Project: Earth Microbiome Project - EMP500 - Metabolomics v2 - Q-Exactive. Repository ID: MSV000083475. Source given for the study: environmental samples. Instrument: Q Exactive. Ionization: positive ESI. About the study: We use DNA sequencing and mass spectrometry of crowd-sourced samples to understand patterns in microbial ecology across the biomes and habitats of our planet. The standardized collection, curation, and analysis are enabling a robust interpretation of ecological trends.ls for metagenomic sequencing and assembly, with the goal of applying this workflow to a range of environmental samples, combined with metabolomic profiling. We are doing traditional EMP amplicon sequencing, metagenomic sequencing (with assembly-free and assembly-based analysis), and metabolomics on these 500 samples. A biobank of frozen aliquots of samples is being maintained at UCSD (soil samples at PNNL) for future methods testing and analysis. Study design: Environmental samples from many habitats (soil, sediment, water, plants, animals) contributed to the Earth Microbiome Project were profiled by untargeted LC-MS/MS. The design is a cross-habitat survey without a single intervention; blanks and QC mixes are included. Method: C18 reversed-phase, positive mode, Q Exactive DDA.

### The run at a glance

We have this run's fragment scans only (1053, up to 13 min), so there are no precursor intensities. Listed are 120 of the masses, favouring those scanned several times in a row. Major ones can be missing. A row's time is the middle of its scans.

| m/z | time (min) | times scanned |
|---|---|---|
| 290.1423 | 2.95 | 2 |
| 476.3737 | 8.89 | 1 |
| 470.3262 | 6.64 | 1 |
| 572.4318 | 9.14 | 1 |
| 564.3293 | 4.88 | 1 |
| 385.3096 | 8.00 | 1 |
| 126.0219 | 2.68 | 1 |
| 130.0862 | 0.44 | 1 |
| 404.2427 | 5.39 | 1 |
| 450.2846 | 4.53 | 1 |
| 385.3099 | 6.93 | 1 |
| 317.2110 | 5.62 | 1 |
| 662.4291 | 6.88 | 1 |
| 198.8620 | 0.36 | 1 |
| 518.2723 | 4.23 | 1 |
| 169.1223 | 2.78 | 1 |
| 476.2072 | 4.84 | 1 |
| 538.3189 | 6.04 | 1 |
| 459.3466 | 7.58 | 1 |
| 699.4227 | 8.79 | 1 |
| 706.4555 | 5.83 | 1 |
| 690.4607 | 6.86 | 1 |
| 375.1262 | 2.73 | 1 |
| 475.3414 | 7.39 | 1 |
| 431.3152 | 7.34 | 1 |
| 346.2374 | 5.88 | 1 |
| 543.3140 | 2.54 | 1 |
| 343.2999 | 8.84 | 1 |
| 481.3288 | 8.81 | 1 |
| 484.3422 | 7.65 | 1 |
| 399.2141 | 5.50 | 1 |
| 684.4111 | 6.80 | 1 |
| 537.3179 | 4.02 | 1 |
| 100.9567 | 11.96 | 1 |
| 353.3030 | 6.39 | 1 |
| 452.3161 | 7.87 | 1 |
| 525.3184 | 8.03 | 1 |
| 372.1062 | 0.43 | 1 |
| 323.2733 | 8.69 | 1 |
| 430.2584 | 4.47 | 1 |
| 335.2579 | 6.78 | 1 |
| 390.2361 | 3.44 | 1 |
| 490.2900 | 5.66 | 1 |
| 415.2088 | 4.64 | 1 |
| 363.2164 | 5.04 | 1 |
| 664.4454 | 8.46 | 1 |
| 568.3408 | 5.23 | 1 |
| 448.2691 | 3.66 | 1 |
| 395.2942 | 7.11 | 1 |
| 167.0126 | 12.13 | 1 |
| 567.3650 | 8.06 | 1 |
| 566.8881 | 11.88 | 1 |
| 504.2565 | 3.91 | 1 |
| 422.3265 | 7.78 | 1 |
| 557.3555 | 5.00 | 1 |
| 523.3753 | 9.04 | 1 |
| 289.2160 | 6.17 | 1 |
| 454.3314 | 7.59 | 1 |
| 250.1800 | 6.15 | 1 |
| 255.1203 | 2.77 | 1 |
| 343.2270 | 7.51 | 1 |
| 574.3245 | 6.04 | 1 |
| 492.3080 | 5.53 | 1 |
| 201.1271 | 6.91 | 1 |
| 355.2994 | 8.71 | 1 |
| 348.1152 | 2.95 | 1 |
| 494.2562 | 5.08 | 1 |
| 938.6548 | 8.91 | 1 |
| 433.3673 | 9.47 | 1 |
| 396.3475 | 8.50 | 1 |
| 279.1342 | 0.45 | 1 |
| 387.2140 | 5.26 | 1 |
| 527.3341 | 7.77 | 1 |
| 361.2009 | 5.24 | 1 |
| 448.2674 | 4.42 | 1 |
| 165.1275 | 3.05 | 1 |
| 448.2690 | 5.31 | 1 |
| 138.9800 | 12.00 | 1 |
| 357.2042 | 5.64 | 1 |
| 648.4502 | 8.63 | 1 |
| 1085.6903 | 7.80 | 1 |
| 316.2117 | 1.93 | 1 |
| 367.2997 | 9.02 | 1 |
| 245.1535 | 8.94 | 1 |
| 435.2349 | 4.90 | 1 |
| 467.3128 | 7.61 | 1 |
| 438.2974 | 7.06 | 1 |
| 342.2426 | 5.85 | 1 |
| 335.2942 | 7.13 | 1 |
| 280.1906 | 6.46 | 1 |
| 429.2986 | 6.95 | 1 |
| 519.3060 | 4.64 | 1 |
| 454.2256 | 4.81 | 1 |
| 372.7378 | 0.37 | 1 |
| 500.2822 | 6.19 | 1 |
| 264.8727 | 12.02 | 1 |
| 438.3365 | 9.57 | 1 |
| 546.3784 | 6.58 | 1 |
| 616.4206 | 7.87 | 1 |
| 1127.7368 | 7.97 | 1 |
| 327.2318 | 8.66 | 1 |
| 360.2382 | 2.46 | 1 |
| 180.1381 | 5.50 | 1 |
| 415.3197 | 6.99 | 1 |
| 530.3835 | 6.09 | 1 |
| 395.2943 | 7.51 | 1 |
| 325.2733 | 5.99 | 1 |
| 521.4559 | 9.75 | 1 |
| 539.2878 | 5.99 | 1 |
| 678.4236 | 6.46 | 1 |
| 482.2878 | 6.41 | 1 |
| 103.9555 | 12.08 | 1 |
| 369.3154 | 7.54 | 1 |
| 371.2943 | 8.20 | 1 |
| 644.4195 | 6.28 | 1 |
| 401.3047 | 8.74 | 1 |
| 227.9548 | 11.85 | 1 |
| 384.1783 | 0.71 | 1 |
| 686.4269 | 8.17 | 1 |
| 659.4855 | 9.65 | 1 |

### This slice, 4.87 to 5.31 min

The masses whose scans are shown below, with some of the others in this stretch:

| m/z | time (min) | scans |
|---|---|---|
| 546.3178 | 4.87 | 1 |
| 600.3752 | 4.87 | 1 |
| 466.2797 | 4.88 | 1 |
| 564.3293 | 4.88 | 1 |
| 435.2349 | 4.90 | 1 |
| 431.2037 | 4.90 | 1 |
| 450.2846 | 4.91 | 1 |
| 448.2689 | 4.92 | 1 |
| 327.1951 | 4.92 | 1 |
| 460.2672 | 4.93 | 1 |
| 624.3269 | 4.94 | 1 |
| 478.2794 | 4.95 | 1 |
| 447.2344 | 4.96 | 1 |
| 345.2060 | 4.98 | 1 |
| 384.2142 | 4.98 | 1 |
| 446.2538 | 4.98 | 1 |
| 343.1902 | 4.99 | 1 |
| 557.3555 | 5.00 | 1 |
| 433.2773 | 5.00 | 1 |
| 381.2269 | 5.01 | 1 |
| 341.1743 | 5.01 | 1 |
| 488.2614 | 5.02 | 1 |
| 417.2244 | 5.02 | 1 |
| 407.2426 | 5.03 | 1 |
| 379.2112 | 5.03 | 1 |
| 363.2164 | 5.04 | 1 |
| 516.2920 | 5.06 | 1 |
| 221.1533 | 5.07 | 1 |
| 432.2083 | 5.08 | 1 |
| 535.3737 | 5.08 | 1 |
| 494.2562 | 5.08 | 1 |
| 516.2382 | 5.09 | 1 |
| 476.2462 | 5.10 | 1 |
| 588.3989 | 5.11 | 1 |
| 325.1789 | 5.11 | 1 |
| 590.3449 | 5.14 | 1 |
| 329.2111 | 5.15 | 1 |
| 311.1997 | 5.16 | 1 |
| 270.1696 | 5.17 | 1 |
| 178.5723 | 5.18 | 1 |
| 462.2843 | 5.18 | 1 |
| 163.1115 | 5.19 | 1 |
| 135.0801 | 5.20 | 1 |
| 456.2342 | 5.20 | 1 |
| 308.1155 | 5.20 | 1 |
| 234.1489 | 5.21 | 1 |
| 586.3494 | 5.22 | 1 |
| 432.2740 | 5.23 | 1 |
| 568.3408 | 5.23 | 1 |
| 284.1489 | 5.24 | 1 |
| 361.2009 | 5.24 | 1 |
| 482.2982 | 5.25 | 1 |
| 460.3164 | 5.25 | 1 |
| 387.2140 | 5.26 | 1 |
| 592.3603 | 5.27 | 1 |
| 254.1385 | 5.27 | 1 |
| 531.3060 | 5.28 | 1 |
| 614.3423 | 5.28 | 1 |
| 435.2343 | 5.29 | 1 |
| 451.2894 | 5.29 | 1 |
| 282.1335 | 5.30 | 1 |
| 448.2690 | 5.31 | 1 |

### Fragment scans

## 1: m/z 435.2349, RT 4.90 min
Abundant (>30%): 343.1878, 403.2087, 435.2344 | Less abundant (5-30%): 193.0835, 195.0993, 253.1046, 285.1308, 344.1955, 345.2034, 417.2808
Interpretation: Likely formula C22H36O7 ([M+Na]+, ion C22H36NaO7+).
Peaks:
  m/z 193.0835 C9H14NaO3+
  m/z 195.0993 C9H16NaO3+
  m/z 253.1046 C11H18NaO5+
  m/z 285.1308 C12H22NaO6+
  m/z 343.1878 C19H28NaO4+ loss of C3H8O3
  m/z 344.1955 C19H29NaO4+•
  m/z 345.2034 C19H30NaO4+ loss of C3H6O3
  m/z 403.2087 C21H32NaO6+ loss of CH4O
  m/z 435.2344 C22H36NaO7+ precursor

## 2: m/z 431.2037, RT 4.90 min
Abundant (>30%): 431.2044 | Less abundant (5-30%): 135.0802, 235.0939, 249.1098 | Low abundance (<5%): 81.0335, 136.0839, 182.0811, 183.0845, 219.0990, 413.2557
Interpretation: Likely formula C22H32O7 ([M+Na]+, ion C22H32NaO7+).
Peaks:
  m/z 81.0335 C5H5O+
  m/z 135.0802 C9H11O+
  m/z 219.0990 C11H16NaO3+
  m/z 235.0939 C11H16NaO4+
  m/z 249.1098 C12H18NaO4+
  m/z 431.2044 C22H32NaO7+ precursor

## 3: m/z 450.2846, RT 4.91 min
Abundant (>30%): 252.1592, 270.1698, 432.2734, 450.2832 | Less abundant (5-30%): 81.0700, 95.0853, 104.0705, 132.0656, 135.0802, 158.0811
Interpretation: Ion formula C25H40NO6+; adduct and structure open.
Peaks:
  m/z 81.0700 C6H9+
  m/z 95.0853 C7H11+
  m/z 104.0705 C4H10NO2+
  m/z 132.0656 C5H10NO3+
  m/z 135.0802 C9H11O+
  m/z 158.0811 C7H12NO3+
  m/z 252.1592 C14H22NO3+
  m/z 270.1698 C14H24NO4+
  m/z 432.2734 C25H38NO5+ loss of H2O
  m/z 450.2832 C25H40NO6+ precursor

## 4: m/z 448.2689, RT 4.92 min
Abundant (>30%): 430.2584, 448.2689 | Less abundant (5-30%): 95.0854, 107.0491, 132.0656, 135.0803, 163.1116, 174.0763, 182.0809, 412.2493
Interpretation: Ion formula C25H38NO6+; adduct and structure open.
Peaks:
  m/z 95.0854 C7H11+
  m/z 107.0491 C7H7O+
  m/z 132.0656 C5H10NO3+
  m/z 135.0803 C9H11O+
  m/z 163.1116 C11H15O+
  m/z 174.0763 C7H12NO4+
  m/z 182.0809 C9H12NO3+
  m/z 412.2493 C25H34NO4+ loss of 2 H2O
  m/z 430.2584 C25H36NO5+ loss of H2O
  m/z 448.2689 C25H38NO6+ precursor

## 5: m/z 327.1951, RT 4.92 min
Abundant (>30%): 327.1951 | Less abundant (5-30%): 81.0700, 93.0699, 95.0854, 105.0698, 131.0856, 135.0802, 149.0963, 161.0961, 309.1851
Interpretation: Ion formula C21H27O3+; adduct and structure open.
Peaks:
  m/z 81.0700 C6H9+
  m/z 93.0699 C7H9+
  m/z 95.0854 C7H11+
  m/z 105.0698 C8H9+
  m/z 131.0856 C10H11+
  m/z 135.0802 C9H11O+
  m/z 149.0963 C10H13O+
  m/z 161.0961 C11H13O+
  m/z 309.1851 C21H25O2+ loss of H2O
  m/z 327.1951 C21H27O3+ precursor

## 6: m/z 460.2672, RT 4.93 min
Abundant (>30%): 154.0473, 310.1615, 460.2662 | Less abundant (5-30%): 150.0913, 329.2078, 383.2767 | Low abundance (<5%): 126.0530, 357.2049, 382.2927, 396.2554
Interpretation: Ion formula probably C24H39NNaO6+.
Peaks:
  m/z 126.0530 C4H9NNaO2+
  m/z 150.0913 C9H12NO+
  m/z 154.0473 C5H9NNaO3+
  m/z 310.1615 C14H25NNaO5+
  m/z 329.2078 C19H30NaO3+
  m/z 460.2662 C24H39NNaO6+ precursor

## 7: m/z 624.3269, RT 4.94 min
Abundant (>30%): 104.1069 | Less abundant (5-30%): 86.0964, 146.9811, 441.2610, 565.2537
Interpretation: Likely the lipid PC 22:4;O (C30H52NO9P, [M+Na]+).
Peaks:
  m/z 86.0964 C5H12N+
  m/z 104.1069 C5H14NO+
  m/z 146.9811 C2H5NaO4P+
  m/z 565.2537 C27H43NaO9P+ loss of C3H9N

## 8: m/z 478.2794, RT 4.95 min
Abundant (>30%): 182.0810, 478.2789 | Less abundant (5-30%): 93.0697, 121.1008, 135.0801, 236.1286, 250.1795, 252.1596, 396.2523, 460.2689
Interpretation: Likely formula C26H39NO7 ([M+H]+, ion C26H40NO7+).
Peaks:
  m/z 93.0697 C7H9+
  m/z 135.0801 C9H11O+
  m/z 182.0810 C9H12NO3+
  m/z 236.1286 C13H18NO3+
  m/z 250.1795 C15H24NO2+
  m/z 252.1596 C14H22NO3+
  m/z 396.2523 C25H34NO3+
  m/z 460.2689 C26H38NO6+ loss of H2O
  m/z 478.2789 C26H40NO7+ precursor

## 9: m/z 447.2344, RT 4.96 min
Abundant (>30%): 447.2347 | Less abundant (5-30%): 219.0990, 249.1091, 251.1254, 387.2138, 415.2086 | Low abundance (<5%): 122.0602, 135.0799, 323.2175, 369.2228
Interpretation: Losses from the precursor: CH4O to 415.2086, C2H4O2 to 387.2138. Low-mass fragments fit 122.0602 C7H8NO+. Formula: undetermined. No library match.

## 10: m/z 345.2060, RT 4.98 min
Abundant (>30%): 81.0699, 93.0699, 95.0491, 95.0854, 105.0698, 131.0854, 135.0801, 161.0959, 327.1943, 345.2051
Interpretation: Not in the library, but it fragments like 9-hydroxy-1,4a-dimethyl-7-propan-2-yl-2,3,4,9,10,10a-hexahydrophenanthrene-1-carboxylic acid (CC(C)c1ccc2c(c1)C(O)CC1C(C)(C(=O)O)CCCC21C) offset by +27.9949 = +CO. So [M+H]+ of C21H28O4. The link is tentative.
Peaks:
  m/z 81.0699 C6H9+
  m/z 93.0699 C7H9+
  m/z 95.0491 C6H7O+
  m/z 95.0854 C7H11+
  m/z 105.0698 C8H9+
  m/z 131.0854 C10H11+
  m/z 135.0801 C9H11O+
  m/z 161.0959 C11H13O+
  m/z 345.2051 C21H29O4+ precursor

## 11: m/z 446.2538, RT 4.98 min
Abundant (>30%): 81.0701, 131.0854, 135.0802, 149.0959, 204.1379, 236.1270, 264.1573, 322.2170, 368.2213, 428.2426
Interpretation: Ion formula C25H36NO6+; adduct and structure open.
Peaks:
  m/z 81.0701 C6H9+
  m/z 131.0854 C10H11+
  m/z 135.0802 C9H11O+
  m/z 149.0959 C10H13O+
  m/z 204.1379 C13H18NO+
  m/z 322.2170 C22H28NO+
  m/z 368.2213 C23H30NO3+ loss of C2H6O3
  m/z 428.2426 C25H34NO5+ loss of H2O

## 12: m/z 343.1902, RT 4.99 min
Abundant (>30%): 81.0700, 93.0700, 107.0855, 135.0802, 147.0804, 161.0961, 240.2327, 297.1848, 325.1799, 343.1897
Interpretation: Ion formula C21H27O4+; adduct and structure open.
Peaks:
  m/z 81.0700 C6H9+
  m/z 93.0700 C7H9+
  m/z 107.0855 C8H11+
  m/z 135.0802 C9H11O+
  m/z 147.0804 C10H11O+
  m/z 161.0961 C11H13O+
  m/z 297.1848 C20H25O2+ loss of CH2O2
  m/z 325.1799 C21H25O3+ loss of H2O
  m/z 343.1897 C21H27O4+ precursor

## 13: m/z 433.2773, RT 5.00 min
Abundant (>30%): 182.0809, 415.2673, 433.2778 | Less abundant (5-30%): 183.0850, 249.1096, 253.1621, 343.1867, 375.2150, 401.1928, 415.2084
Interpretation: Losses from the precursor: H2O to 415.2673. Formula: undetermined. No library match.

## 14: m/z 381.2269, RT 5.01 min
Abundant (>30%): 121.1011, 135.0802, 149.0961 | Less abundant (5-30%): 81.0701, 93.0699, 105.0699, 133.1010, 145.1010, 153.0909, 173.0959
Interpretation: Ion formula C21H33O6+; adduct and structure open.
Peaks:
  m/z 81.0701 C6H9+
  m/z 93.0699 C7H9+
  m/z 105.0699 C8H9+
  m/z 135.0802 C9H11O+
  m/z 145.1010 C11H13+
  m/z 149.0961 C10H13O+
  m/z 153.0909 C9H13O2+
  m/z 173.0959 C12H13O+

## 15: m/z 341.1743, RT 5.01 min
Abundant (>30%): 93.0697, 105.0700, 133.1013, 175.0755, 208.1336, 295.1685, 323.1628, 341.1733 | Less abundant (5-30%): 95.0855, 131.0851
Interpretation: Ion formula C21H25O4+; adduct and structure open.
Peaks:
  m/z 93.0697 C7H9+
  m/z 95.0855 C7H11+
  m/z 105.0700 C8H9+
  m/z 131.0851 C10H11+
  m/z 175.0755 C11H11O2+
  m/z 295.1685 C20H23O2+ loss of CH2O2
  m/z 341.1733 C21H25O4+ precursor

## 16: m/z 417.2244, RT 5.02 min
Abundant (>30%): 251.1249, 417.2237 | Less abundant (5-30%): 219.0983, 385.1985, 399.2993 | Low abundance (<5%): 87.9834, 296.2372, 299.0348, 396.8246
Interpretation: Ion formula C22H34NaO6+; adduct and structure open.
Peaks:
  m/z 219.0983 C11H16NaO3+
  m/z 251.1249 C12H20NaO4+
  m/z 385.1985 C21H30NaO5+ loss of CH4O
  m/z 417.2237 C22H34NaO6+ precursor

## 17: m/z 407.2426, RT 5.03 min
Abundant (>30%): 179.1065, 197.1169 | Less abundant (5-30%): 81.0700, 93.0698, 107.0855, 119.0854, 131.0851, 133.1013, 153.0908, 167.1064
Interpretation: Likely formula C23H34O6 ([M+H]+, ion C23H35O6+).
Peaks:
  m/z 81.0700 C6H9+
  m/z 93.0698 C7H9+
  m/z 107.0855 C8H11+
  m/z 119.0854 C9H11+
  m/z 131.0851 C10H11+
  m/z 153.0908 C9H13O2+
  m/z 167.1064 C10H15O2+
  m/z 179.1065 C11H15O2+
  m/z 197.1169 C11H17O3+

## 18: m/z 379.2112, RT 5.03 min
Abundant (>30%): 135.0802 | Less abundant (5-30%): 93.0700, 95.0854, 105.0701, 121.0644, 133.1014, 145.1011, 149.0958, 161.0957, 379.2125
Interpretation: Ion formula C21H31O6+; adduct and structure open.
Peaks:
  m/z 93.0700 C7H9+
  m/z 95.0854 C7H11+
  m/z 105.0701 C8H9+
  m/z 121.0644 C8H9O+
  m/z 135.0802 C9H11O+
  m/z 145.1011 C11H13+
  m/z 149.0958 C10H13O+
  m/z 161.0957 C11H13O+
  m/z 379.2125 C21H31O6+ precursor

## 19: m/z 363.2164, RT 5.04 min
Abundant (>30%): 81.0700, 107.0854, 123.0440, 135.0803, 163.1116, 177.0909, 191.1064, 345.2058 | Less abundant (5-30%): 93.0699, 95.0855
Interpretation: Likely formula C21H30O5 ([M+H]+, ion C21H31O5+).
Peaks:
  m/z 81.0700 C6H9+
  m/z 93.0699 C7H9+
  m/z 95.0855 C7H11+
  m/z 107.0854 C8H11+
  m/z 123.0440 C7H7O2+
  m/z 135.0803 C9H11O+
  m/z 163.1116 C11H15O+
  m/z 177.0909 C11H13O2+
  m/z 191.1064 C12H15O2+
  m/z 345.2058 C21H29O4+ loss of H2O

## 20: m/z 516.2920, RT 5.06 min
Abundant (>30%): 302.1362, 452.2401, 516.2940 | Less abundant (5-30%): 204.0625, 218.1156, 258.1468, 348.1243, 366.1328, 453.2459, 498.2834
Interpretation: Ranked ion formulas (unconfirmed): C27H43NNaO7+, score 0.12. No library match.

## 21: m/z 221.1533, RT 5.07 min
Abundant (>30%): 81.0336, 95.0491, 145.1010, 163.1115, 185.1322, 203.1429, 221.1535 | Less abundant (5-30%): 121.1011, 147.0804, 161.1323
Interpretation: Ion formula C14H21O2+; adduct and structure open.
Peaks:
  m/z 81.0336 C5H5O+
  m/z 95.0491 C6H7O+
  m/z 145.1010 C11H13+ loss of C3H8O2
  m/z 147.0804 C10H11O+ loss of C4H10O
  m/z 161.1323 C12H17+ loss of C2H4O2
  m/z 163.1115 C11H15O+ loss of C3H6O
  m/z 185.1322 C14H17+ loss of 2 H2O
  m/z 203.1429 C14H19O+ loss of H2O
  m/z 221.1535 C14H21O2+ precursor

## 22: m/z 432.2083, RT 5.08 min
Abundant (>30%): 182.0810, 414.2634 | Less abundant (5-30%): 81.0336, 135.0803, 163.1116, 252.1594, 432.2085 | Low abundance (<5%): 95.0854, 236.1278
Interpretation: Low-mass fragments fit 163.1116 C11H15O+, 135.0803 C9H11O+, 81.0336 C5H5O+. Formula: undetermined. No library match.

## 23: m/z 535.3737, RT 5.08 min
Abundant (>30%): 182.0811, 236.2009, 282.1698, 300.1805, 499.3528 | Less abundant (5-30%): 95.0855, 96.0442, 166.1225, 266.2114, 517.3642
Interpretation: Likely formula C30H50N2O6 ([M+H]+, ion C30H51N2O6+).
Peaks:
  m/z 95.0855 C7H11+
  m/z 96.0442 C5H6NO+
  m/z 166.1225 C10H16NO+
  m/z 182.0811 C9H12NO3+
  m/z 236.2009 C15H26NO+
  m/z 266.2114 C16H28NO2+
  m/z 282.1698 C15H24NO4+
  m/z 300.1805 C15H26NO5+
  m/z 499.3528 C30H47N2O4+ loss of 2 H2O
  m/z 517.3642 C30H49N2O5+ loss of H2O

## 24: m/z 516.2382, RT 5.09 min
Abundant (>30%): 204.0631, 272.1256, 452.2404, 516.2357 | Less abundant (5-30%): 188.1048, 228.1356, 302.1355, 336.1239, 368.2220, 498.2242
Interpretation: Ranked ion formulas (unconfirmed): C26H39NNaO6S+, score 0.28. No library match.

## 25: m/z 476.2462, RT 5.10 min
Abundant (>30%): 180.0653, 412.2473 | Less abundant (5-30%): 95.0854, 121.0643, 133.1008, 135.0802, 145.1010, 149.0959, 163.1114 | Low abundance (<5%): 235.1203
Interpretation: Ranked ion formulas (unconfirmed): C26H38NO5S+, score 0.65. The first would be C26H37NO5S as [M+H]+. Assuming C26H38NO5S+: assigned ions: 412.2473 C25H34NO4+, 180.0653 C9H10NO3+, 163.1114 C11H15O+, 149.0959 C10H13O+, 145.1010 C11H13+, 135.0802 C9H11O+, 121.0643 C8H9O+, 95.0854 C7H11+. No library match.

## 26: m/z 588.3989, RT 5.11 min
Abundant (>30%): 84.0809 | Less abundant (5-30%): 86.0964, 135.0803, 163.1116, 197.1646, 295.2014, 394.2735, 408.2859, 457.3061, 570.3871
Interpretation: Low-mass fragments fit 163.1116 C11H15O+, 135.0803 C9H11O+, 86.0964 C5H12N+, 84.0809 C5H10N+. Possible markers: 86.0964 (leucine or isoleucine immonium), 84.0809 (lysine or pipecolate immonium). Ranked ion formulas (unconfirmed): C33H54N3O6+, score 0.18. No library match.

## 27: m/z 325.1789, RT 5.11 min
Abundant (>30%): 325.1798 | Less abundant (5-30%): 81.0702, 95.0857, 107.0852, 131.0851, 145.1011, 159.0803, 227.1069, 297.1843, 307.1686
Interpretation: Ion formula C21H25O3+; adduct and structure open.
Peaks:
  m/z 81.0702 C6H9+
  m/z 95.0857 C7H11+
  m/z 107.0852 C8H11+
  m/z 131.0851 C10H11+
  m/z 145.1011 C11H13+
  m/z 159.0803 C11H11O+
  m/z 227.1069 C15H15O2+ loss of C6H10O
  m/z 297.1843 C20H25O2+ loss of CO
  m/z 307.1686 C21H23O2+ loss of H2O
  m/z 325.1798 C21H25O3+ precursor

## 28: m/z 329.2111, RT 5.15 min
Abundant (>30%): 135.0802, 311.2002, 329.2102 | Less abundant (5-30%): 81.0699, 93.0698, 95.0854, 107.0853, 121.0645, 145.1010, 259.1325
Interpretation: Ion formula C21H29O3+; adduct and structure open.
Peaks:
  m/z 81.0699 C6H9+
  m/z 93.0698 C7H9+
  m/z 95.0854 C7H11+
  m/z 107.0853 C8H11+
  m/z 121.0645 C8H9O+
  m/z 135.0802 C9H11O+
  m/z 145.1010 C11H13+
  m/z 259.1325 C16H19O3+ loss of C5H10
  m/z 311.2002 C21H27O2+ loss of H2O
  m/z 329.2102 C21H29O3+ precursor

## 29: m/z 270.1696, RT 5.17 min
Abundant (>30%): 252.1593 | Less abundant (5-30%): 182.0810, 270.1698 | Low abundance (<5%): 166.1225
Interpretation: Likely formula C14H23NO4 ([M+H]+, ion C14H24NO4+).
Peaks:
  m/z 166.1225 C10H16NO+
  m/z 182.0810 C9H12NO3+ loss of C5H12O
  m/z 252.1593 C14H22NO3+ loss of H2O
  m/z 270.1698 C14H24NO4+ precursor

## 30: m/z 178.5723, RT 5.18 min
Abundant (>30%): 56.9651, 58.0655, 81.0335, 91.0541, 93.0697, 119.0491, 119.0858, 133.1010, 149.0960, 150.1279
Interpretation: Formula: undetermined. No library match.

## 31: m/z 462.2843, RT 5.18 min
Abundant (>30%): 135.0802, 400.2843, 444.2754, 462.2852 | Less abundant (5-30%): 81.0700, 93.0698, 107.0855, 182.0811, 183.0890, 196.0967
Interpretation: Likely formula C26H39NO6 ([M+H]+, ion C26H40NO6+).
Peaks:
  m/z 81.0700 C6H9+
  m/z 93.0698 C7H9+
  m/z 107.0855 C8H11+
  m/z 135.0802 C9H11O+
  m/z 182.0811 C9H12NO3+
  m/z 183.0890 C9H13NO3+•
  m/z 196.0967 C10H14NO3+
  m/z 400.2843 C25H38NO3+ loss of CH2O3
  m/z 444.2754 C26H38NO5+ loss of H2O
  m/z 462.2852 C26H40NO6+ precursor

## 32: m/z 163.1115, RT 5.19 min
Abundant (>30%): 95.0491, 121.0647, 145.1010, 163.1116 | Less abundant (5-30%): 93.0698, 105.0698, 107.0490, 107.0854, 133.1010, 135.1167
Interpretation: Ion formula C11H15O+; adduct and structure open.
Peaks:
  m/z 93.0698 C7H9+ loss of C4H6O
  m/z 95.0491 C6H7O+ loss of C5H8
  m/z 105.0698 C8H9+ loss of C3H6O
  m/z 107.0490 C7H7O+ loss of C4H8
  m/z 107.0854 C8H11+ loss of C3H4O
  m/z 121.0647 C8H9O+ loss of C3H6
  m/z 145.1010 C11H13+ loss of H2O
  m/z 163.1116 C11H15O+ precursor

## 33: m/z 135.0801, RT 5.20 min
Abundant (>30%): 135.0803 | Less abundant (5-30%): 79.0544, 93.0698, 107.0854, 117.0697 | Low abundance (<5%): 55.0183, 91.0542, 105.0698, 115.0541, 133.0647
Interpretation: Ion formula C9H11O+; adduct and structure open. May be an in-source fragment.
Peaks:
  m/z 55.0183 C3H3O+ loss of C6H8
  m/z 79.0544 C6H7+ loss of C3H4O
  m/z 91.0542 C7H7+ loss of C2H4O
  m/z 93.0698 C7H9+ loss of C2H2O
  m/z 105.0698 C8H9+ loss of CH2O
  m/z 107.0854 C8H11+ loss of CO
  m/z 117.0697 C9H9+ loss of H2O
  m/z 135.0803 C9H11O+ precursor

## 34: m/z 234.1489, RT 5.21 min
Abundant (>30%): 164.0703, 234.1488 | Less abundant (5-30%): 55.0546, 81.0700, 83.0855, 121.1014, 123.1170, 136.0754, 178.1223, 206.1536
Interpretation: Elutes with scan 29, and the two masses fit one molecule, C14H23NO4, as [M+H]+ there and [M+H-2H2O]+ here. That would make the ion C14H20NO2+.
Peaks:
  m/z 55.0546 C4H7+
  m/z 81.0700 C6H9+
  m/z 83.0855 C6H11+
  m/z 136.0754 C8H10NO+ loss of C6H10O
  m/z 164.0703 C9H10NO2+ loss of C5H10
  m/z 178.1223 C11H16NO+ loss of C3H4O
  m/z 206.1536 C13H20NO+ loss of CO
  m/z 234.1488 C14H20NO2+ precursor

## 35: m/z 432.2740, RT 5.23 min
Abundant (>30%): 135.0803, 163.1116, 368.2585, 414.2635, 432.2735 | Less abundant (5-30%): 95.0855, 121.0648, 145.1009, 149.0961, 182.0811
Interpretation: Likely formula C25H37NO5 ([M+H]+, ion C25H38NO5+).
Peaks:
  m/z 95.0855 C7H11+
  m/z 121.0648 C8H9O+
  m/z 135.0803 C9H11O+
  m/z 145.1009 C11H13+
  m/z 149.0961 C10H13O+
  m/z 163.1116 C11H15O+
  m/z 182.0811 C9H12NO3+
  m/z 368.2585 C24H34NO2+ loss of CH2O2 + H2O
  m/z 414.2635 C25H36NO4+ loss of H2O
  m/z 432.2735 C25H38NO5+ precursor

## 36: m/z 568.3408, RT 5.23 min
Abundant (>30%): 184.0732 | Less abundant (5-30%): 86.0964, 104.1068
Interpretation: Lipid: LPC 22:6 (C30H50NO7P, [M+H]+).
Peaks:
  m/z 86.0964 C5H12N+
  m/z 104.1068 C5H14NO+
  m/z 184.0732 C5H15NO4P+

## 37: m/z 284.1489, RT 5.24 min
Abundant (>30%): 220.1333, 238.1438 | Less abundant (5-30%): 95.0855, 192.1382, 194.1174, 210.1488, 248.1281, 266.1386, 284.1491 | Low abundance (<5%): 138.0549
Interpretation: Likely formula C14H21NO5 ([M+H]+, ion C14H22NO5+).
Chance of each structure for C14H21NO5 [M+H]+:
  CCCCCCC1=C(C)C(=O)N(C(CO)C(=O)O)C1=O 0.35
  something else 0.65
Peaks:
  m/z 95.0855 C7H11+
  m/z 138.0549 C7H8NO2+
  m/z 192.1382 C12H18NO+ loss of C2H4O4
  m/z 194.1174 C11H16NO2+ loss of C3H6O3
  m/z 210.1488 C12H20NO2+ loss of C2H2O3
  m/z 220.1333 C13H18NO2+ loss of CH2O2 + H2O
  m/z 238.1438 C13H20NO3+ loss of CH2O2
  m/z 248.1281 C14H18NO3+ loss of 2 H2O
  m/z 266.1386 C14H20NO4+ loss of H2O
  m/z 284.1491 C14H22NO5+ precursor

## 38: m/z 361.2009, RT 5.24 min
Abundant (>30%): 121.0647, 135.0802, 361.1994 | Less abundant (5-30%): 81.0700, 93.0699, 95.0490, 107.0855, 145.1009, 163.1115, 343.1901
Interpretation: Likely formula C21H28O5 ([M+H]+, ion C21H29O5+).
Peaks:
  m/z 81.0700 C6H9+
  m/z 93.0699 C7H9+
  m/z 95.0490 C6H7O+
  m/z 107.0855 C8H11+
  m/z 121.0647 C8H9O+
  m/z 135.0802 C9H11O+
  m/z 145.1009 C11H13+
  m/z 163.1115 C11H15O+
  m/z 343.1901 C21H27O4+ loss of H2O
  m/z 361.1994 C21H29O5+ precursor

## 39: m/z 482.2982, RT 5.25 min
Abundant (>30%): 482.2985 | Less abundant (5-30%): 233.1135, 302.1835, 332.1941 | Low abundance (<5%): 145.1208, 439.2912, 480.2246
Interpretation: Ion formula probably C26H41N3NaO4+. Another ion of the same compound would help confirm this.
Peaks:
  m/z 233.1135 C10H16N3NaO2+•
  m/z 302.1835 C15H25N3NaO2+
  m/z 332.1941 C16H27N3NaO3+
  m/z 482.2985 C26H41N3NaO4+ precursor

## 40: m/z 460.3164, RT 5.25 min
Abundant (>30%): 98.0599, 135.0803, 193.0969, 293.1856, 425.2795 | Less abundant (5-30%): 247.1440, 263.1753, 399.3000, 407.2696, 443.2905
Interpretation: Ion formula probably C26H42N3O4+.
Peaks:
  m/z 98.0599 C5H8NO+
  m/z 135.0803 C9H11O+
  m/z 193.0969 C10H13N2O2+
  m/z 247.1440 C14H19N2O2+
  m/z 263.1753 C15H23N2O2+
  m/z 293.1856 C16H25N2O3+
  m/z 399.3000 C25H39N2O2+ loss of CH3NO2
  m/z 407.2696 C26H35N2O2+ loss of 2 H2O + NH3
  m/z 425.2795 C26H37N2O3+ loss of H2O + NH3
  m/z 443.2905 C26H39N2O4+ loss of NH3

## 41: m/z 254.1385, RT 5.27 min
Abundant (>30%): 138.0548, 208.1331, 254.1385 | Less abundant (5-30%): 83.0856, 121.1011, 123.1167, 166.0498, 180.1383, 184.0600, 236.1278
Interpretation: Likely formula C13H19NO4 ([M+H]+, ion C13H20NO4+).
Peaks:
  m/z 83.0856 C6H11+
  m/z 138.0548 C7H8NO2+
  m/z 166.0498 C8H8NO3+ loss of C5H12O
  m/z 180.1383 C11H18NO+ loss of C2H2O3
  m/z 184.0600 C8H10NO4+ loss of C5H10
  m/z 208.1331 C12H18NO2+ loss of CH2O2
  m/z 236.1278 C13H18NO3+ loss of H2O
  m/z 254.1385 C13H20NO4+ precursor

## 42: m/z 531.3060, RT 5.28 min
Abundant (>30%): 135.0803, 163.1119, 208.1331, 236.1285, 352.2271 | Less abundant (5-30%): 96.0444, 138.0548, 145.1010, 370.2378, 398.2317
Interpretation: Ion formula probably C29H43N2O7+.
Peaks:
  m/z 96.0444 C5H6NO+
  m/z 135.0803 C9H11O+
  m/z 138.0548 C7H8NO2+
  m/z 145.1010 C11H13+
  m/z 163.1119 C11H15O+
  m/z 208.1331 C12H18NO2+
  m/z 236.1285 C13H18NO3+
  m/z 352.2271 C23H30NO2+
  m/z 370.2378 C23H32NO3+
  m/z 398.2317 C24H32NO4+

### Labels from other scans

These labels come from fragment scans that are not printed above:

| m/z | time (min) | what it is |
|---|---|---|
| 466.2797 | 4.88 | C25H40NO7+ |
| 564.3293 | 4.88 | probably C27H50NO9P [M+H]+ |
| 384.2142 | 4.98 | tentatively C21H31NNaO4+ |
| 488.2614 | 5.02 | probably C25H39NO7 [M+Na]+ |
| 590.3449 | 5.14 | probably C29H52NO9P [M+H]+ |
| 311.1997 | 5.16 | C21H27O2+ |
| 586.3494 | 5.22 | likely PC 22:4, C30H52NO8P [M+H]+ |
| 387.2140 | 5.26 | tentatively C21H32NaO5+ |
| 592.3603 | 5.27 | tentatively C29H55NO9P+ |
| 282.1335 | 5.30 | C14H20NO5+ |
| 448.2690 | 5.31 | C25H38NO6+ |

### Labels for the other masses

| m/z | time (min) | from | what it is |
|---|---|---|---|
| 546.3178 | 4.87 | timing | probably [M+H-H2O]+ of the molecule that gives 564.3293 (C27H50NO9P) |
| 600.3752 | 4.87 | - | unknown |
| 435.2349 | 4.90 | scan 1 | probably C22H36O7 [M+Na]+ |
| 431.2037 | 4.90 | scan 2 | probably C22H32O7 [M+Na]+ |
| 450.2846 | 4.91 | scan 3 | C25H40NO6+ |
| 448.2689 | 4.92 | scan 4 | C25H38NO6+ |
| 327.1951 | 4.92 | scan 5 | C21H27O3+ |
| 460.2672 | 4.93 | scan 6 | tentatively C24H39NNaO6+ |
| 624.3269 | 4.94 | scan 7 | likely PC 22:4;O, C30H52NO9P [M+Na]+ |
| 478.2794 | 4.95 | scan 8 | probably C26H39NO7 [M+H]+ |
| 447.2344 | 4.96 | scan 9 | unknown |
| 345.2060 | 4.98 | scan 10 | probably C21H28O4 [M+H]+ |
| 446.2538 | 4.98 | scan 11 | C25H36NO6+ |
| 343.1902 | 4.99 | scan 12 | C21H27O4+ |
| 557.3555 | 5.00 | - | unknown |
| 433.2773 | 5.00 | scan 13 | unknown |
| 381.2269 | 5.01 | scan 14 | C21H33O6+ |
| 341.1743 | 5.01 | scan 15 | C21H25O4+ |
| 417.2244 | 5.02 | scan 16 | C22H34NaO6+ |
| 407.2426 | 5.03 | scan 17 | probably C23H34O6 [M+H]+ |
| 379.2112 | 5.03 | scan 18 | C21H31O6+ |
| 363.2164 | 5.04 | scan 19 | probably C21H30O5 [M+H]+ |
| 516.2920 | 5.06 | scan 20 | unknown |
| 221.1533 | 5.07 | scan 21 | C14H21O2+ |
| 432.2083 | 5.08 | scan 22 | unknown |
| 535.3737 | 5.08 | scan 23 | probably C30H50N2O6 [M+H]+ |
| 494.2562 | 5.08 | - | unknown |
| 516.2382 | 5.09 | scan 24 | unknown |
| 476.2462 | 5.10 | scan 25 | unknown |
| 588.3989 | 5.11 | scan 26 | unknown |
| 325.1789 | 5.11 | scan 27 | C21H25O3+ |
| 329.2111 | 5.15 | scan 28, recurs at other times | C21H29O3+ (perhaps background, or a peak's tail) |
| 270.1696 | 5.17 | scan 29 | probably C14H23NO4 [M+H]+ |
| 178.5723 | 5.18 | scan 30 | unknown |
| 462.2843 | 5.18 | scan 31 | probably C26H39NO6 [M+H]+ |
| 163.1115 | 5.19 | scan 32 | C11H15O+ |
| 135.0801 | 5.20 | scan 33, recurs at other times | C9H11O+ (perhaps background, or a peak's tail) |
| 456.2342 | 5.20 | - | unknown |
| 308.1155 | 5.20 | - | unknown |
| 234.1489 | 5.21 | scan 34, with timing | probably [M+H-2H2O]+ of the molecule that gives 270.1696 (C14H23NO4) |
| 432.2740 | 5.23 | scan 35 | probably C25H37NO5 [M+H]+ |
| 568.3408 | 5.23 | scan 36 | LPC 22:6, C30H50NO7P [M+H]+ |
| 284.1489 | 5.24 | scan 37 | probably C14H21NO5 [M+H]+ |
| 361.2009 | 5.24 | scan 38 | probably C21H28O5 [M+H]+ |
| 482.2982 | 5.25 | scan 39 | tentatively C26H41N3NaO4+ |
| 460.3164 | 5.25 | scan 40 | tentatively C26H42N3O4+ |
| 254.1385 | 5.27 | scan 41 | probably C13H19NO4 [M+H]+ |
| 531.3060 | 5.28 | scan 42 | tentatively C29H43N2O7+ |
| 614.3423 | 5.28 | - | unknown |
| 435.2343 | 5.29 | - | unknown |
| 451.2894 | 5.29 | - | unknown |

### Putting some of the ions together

- At 4.88 min, 2 masses probably come from one molecule, C27H50NO9P: 564.3293 [M+H]+ and 546.3178 [M+H-H2O]+.
- At 5.17 min, 2 masses probably come from one molecule, C14H23NO4: 270.1696 [M+H]+ and 234.1489 [M+H-2H2O]+.